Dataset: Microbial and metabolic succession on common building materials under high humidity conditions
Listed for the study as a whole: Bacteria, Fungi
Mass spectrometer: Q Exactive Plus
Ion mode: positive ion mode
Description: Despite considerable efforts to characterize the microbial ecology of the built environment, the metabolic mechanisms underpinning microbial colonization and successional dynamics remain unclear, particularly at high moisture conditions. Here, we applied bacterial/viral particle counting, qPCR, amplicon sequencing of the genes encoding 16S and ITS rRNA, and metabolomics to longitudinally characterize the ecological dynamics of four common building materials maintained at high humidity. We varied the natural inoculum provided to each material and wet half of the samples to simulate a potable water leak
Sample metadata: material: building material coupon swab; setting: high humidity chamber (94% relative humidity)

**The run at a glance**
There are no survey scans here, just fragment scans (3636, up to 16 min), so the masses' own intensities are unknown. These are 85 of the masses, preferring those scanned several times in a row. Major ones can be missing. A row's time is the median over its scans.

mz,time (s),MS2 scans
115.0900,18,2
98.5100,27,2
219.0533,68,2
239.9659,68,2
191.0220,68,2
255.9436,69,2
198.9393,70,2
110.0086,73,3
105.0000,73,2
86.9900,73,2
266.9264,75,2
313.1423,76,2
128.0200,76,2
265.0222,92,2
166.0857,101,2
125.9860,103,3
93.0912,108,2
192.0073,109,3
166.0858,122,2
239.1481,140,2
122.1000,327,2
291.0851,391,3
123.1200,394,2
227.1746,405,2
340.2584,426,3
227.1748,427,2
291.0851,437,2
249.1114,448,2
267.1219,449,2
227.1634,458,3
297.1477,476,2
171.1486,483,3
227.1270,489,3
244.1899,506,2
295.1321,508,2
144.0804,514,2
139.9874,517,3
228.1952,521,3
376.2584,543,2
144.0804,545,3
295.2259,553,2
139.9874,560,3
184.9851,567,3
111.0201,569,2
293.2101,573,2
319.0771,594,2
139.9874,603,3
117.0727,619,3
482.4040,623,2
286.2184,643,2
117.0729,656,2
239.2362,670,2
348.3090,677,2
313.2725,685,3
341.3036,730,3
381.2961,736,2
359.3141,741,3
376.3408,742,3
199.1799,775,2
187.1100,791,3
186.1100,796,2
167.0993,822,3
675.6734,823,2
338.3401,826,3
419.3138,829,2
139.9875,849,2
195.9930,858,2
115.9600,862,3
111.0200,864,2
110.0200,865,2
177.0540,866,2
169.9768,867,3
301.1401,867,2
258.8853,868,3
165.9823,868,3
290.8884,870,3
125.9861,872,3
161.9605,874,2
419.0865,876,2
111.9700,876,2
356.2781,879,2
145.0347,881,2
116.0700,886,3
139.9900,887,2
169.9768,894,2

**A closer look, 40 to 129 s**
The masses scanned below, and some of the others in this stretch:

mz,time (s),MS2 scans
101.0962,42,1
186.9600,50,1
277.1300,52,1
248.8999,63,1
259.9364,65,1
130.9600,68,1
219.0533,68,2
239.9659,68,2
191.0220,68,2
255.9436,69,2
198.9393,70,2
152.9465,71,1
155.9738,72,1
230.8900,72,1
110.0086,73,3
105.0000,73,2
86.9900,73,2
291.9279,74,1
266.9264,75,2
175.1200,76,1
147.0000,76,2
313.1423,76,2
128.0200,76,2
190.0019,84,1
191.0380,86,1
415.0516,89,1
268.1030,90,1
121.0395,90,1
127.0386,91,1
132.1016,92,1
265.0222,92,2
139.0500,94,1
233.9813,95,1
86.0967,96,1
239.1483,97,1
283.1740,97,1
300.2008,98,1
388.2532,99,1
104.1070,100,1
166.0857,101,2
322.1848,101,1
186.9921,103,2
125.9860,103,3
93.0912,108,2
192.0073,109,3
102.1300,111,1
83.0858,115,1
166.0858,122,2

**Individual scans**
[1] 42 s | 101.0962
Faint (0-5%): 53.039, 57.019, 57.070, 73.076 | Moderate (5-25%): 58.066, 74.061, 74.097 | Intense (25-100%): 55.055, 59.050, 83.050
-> Likely formula C6H12O ([M+H]+, ion C6H13O+). Estimated probability 0.97.
Candidates for C6H12O [M+H]+, with the chance of each: 3-Hexen-1-ol, CCC=CCCO (0.27); 1-hexen-3-ol, C=CC(O)CCC (0.07); Methyl isobutyl ketone, CC(=O)CC(C)C (0.06); 3-Methyl-1-penten-3-ol, C=CC(C)(O)CC (0.05); not listed (0.55)
Peak formulas, by exact mass: m/z 59.050 C3H7O+; m/z 55.055 C4H7+

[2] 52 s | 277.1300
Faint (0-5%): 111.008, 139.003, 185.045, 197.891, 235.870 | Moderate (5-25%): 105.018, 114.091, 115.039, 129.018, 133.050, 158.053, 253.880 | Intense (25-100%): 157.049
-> Triethyl citrate, CCOC(=O)CC(O)(CC(=O)OCC)C(=O)OCC; C12H20O7, [M+H]+. No standard was run. Estimated probability 0.93. Class: Carboxylic acids and derivatives.
Candidates for C12H20O7 [M+H]+, with the chance of each: Triethyl citrate, CCOC(=O)CC(O)(CC(=O)OCC)C(=O)OCC (0.93); not listed (0.07)
Peak formulas, by exact mass: m/z 157.049 C7H9O4+; m/z 133.050 C5H9O4+; m/z 129.018 C5H5O4+; m/z 115.039 C5H7O3+; m/z 105.018 C3H5O4+

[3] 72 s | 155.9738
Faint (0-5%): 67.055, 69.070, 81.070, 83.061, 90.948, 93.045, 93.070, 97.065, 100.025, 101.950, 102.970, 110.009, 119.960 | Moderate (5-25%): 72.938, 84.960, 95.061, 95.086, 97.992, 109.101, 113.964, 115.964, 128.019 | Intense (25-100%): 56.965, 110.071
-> Unknown.

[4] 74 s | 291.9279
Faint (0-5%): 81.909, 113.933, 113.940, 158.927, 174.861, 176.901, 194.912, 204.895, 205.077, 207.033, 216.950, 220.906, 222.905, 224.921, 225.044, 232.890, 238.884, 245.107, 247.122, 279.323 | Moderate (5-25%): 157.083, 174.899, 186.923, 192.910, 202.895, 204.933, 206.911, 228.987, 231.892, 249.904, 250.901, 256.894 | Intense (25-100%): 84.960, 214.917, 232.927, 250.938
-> Reads as inorganic or metal-containing ion. Estimated probability 0.80.

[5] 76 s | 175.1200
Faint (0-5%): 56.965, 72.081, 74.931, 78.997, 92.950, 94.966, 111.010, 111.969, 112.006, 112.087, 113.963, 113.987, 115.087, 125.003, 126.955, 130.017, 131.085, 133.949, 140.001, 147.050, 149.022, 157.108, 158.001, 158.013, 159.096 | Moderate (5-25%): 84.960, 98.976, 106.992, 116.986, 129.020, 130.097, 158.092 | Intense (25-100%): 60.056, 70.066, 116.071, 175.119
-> Likely formula C6H14N4O2 ([M+H]+, ion C6H15N4O2+). Estimated probability 0.94.
Candidates for C6H14N4O2 [M+H]+, with the chance of each: Arginine, NC(N)=NCCCC(N)C(=O)O (0.47); not listed (0.53)
Peak formulas, by exact mass: m/z 175.119 C6H15N4O2+ (precursor); m/z 158.092 C6H12N3O2+; m/z 157.108 C6H13N4O+; m/z 130.097 C5H12N3O+; m/z 116.071 C5H10NO2+; m/z 112.087 C5H10N3+; m/z 72.081 C4H10N+; m/z 70.066 C4H8N+

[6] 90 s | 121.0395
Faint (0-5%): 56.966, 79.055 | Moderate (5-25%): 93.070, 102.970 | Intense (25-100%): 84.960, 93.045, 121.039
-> Ion formula probably C6H5N2O+.

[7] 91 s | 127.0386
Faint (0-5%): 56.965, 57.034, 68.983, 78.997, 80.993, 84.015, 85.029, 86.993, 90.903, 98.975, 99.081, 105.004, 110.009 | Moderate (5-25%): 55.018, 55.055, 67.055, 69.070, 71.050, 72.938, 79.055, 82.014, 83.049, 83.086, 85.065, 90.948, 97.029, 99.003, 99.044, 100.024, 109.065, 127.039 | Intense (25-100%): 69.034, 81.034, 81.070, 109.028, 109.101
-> The ion is C6H7O3+. Estimated probability 0.99.
Peak formulas, by exact mass: m/z 127.039 C6H7O3+ (precursor); m/z 109.028 C6H5O2+; m/z 99.044 C5H7O2+; m/z 97.029 C5H5O2+; m/z 83.049 C5H7O+; m/z 81.034 C5H5O+; m/z 71.050 C4H7O+; m/z 69.034 C4H5O+; m/z 55.055 C4H7+; m/z 55.018 C3H3O+

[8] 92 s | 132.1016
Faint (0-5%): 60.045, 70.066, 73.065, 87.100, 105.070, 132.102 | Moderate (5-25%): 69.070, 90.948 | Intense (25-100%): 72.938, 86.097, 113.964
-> Likely formula C6H13NO2 ([M+H]+, ion C6H14NO2+). Estimated probability 0.99. Class: Carboxylic acids and derivatives.
Candidates for C6H13NO2 [M+H]+, with the chance of each: Leucine, CC(C)CC(N)C(=O)O (0.25); Isoleucine, CCC(C)C(N)C(=O)O (0.11); Norleucine, CCCCC(N)C(=O)O (0.03); not listed (0.61)
Peak formulas, by exact mass: m/z 132.102 C6H14NO2+ (precursor); m/z 86.097 C5H12N+; m/z 69.070 C5H9+

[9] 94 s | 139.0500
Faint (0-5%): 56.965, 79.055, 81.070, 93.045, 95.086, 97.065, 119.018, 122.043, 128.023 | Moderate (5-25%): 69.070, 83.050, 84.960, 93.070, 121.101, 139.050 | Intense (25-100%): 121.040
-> Likely formula C6H6N2O2 ([M+H]+, ion C6H7N2O2+). Estimated probability 0.95.
Peak formulas, by exact mass: m/z 139.050 C6H7N2O2+ (precursor); m/z 121.040 C6H5N2O+; m/z 83.050 C5H7O+

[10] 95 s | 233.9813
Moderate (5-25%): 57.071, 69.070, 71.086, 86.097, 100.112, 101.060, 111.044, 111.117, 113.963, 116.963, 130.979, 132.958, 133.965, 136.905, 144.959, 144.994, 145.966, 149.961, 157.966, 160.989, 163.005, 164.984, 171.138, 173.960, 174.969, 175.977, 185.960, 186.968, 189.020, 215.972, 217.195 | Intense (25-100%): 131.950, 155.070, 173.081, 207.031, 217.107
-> No annotation.

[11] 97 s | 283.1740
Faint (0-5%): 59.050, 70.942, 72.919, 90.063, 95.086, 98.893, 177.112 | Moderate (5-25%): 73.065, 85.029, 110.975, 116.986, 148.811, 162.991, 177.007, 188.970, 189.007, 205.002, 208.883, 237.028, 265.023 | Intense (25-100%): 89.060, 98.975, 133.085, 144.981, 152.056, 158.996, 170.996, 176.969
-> [M+H]+ of C12H26O7; best candidate, uncertain: Hexaethylene glycol, OCCOCCOCCOCCOCCOCCO. Some main peaks are unassigned, so the spectrum may be mixed.

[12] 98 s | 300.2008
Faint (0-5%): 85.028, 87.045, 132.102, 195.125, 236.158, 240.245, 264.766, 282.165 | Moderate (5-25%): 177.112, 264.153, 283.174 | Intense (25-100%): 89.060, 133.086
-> Elutes with scan 11, and together they fit one molecule, C12H26O7, as [M+H]+ there and [M+NH4]+ here. Hexaethylene glycol, OCCOCCOCCOCCOCCOCCO; C12H26O7, [M+NH4]+. No standard was run. Estimated probability 0.90. Class: Organooxygen compounds.
Candidates for C12H26O7 [M+NH4]+, with the chance of each: Hexaethylene glycol, OCCOCCOCCOCCOCCOCCO (0.90); not listed (0.10)
Peak formulas, by exact mass: m/z 283.174 C12H27O7+; m/z 133.086 C6H13O3+ (*CCOCCOCCO); m/z 89.060 C4H9O2+ (*CCOCCO)

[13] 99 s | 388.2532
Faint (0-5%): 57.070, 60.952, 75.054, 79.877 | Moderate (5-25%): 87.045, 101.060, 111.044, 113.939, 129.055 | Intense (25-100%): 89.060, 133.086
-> [M+NH4]+ of C16H34O9; probably Octaethylene glycol, OCCOCCOCCOCCOCCOCCOCCOCCO or a near isomer. Estimated probability 0.79. Class: Organooxygen compounds.
Candidates for C16H34O9 [M+NH4]+, with the chance of each: Octaethylene glycol, OCCOCCOCCOCCOCCOCCOCCOCCO (0.43); not listed (0.57)
Peak formulas, by exact mass: m/z 133.086 C6H13O3+; m/z 129.055 C6H9O3+; m/z 111.044 C6H7O2+; m/z 101.060 C5H9O2+; m/z 89.060 C4H9O2+; m/z 87.045 C4H7O2+

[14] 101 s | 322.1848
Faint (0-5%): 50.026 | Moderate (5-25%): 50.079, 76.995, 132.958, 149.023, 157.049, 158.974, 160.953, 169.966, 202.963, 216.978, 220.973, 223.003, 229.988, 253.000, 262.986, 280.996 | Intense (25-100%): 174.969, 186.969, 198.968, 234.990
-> Ion formula probably C12H29NNaO7+. This ion alone may not settle the call. Some main peaks are unassigned, so the spectrum may be mixed.

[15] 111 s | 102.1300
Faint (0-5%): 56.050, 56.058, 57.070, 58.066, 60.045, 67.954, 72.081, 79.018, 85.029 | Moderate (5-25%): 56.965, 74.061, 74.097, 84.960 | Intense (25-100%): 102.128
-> Likely formula C6H15N ([M+H]+, ion C6H16N+).

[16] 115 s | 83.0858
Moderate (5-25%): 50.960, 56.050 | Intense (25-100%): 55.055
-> The ion is C6H11+. Estimated probability 0.99.
Peak formulas, by exact mass: m/z 55.055 C4H7+

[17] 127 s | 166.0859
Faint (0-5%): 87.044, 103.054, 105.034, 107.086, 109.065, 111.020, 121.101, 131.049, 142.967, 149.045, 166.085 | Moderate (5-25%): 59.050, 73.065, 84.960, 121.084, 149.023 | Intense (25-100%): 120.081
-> The ion is C9H12NO2+. Estimated probability 1.00.
Peak formulas, by exact mass: m/z 166.085 C9H12NO2+ (precursor); m/z 120.081 C8H10N+; m/z 73.065 C4H9O+; m/z 59.050 C3H7O+

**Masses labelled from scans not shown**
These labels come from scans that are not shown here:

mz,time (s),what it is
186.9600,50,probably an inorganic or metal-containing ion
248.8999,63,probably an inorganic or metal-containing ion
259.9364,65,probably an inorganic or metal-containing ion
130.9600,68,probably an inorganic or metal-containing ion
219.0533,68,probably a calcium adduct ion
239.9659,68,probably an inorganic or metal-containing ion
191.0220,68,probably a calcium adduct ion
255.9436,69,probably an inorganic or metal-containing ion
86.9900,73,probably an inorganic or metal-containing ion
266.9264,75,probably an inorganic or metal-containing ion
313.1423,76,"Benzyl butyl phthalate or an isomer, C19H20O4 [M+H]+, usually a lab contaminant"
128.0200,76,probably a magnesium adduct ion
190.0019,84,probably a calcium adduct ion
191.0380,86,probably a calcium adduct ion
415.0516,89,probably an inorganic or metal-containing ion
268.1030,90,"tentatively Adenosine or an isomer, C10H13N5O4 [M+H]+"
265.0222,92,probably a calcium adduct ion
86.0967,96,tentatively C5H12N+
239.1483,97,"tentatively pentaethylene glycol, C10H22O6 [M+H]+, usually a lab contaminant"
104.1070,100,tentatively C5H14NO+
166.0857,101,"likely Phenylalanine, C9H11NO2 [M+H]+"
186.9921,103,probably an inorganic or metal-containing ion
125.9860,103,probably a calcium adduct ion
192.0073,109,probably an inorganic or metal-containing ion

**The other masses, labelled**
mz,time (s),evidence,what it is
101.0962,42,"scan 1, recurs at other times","probably C6H12O [M+H]+ (perhaps background, or a peak's tail)"
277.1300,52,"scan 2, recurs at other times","Triethyl citrate, C12H20O7 [M+H]+, usually a lab contaminant (perhaps background, or a peak's tail)"
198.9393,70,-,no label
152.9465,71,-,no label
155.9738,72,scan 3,no label
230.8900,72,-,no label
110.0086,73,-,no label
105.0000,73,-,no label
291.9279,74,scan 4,probably an inorganic or metal-containing ion
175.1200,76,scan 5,probably C6H14N4O2 [M+H]+
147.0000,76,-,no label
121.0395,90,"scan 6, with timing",probably [M+H-H2O]+ of the molecule that gives 139.0500 (C6H6N2O2)
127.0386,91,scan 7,C6H7O3+
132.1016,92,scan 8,probably C6H13NO2 [M+H]+
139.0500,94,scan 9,probably C6H6N2O2 [M+H]+
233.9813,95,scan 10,no label
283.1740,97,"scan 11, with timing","probably [M+H]+ of the molecule that gives 300.2008 (Hexaethylene glycol), usually a lab contaminant"
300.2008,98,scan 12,"Hexaethylene glycol, C12H26O7 [M+NH4]+, usually a lab contaminant"
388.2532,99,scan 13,"likely Octaethylene glycol or an isomer, C16H34O9 [M+NH4]+, usually a lab contaminant"
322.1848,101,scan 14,tentatively C12H29NNaO7+ (the spectrum may be mixed)
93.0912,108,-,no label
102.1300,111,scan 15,probably C6H15N [M+H]+
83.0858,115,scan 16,C6H11+
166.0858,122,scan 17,C9H12NO2+

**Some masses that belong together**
- At 94 s, 2 masses probably come from one molecule, C6H6N2O2: 139.0500 [M+H]+ and 121.0395 [M+H-H2O]+.
- At 98 s, 2 masses probably come from one molecule, Hexaethylene glycol (C12H26O7), usually a lab contaminant: 300.2008 [M+NH4]+ and 283.1740 [M+H]+.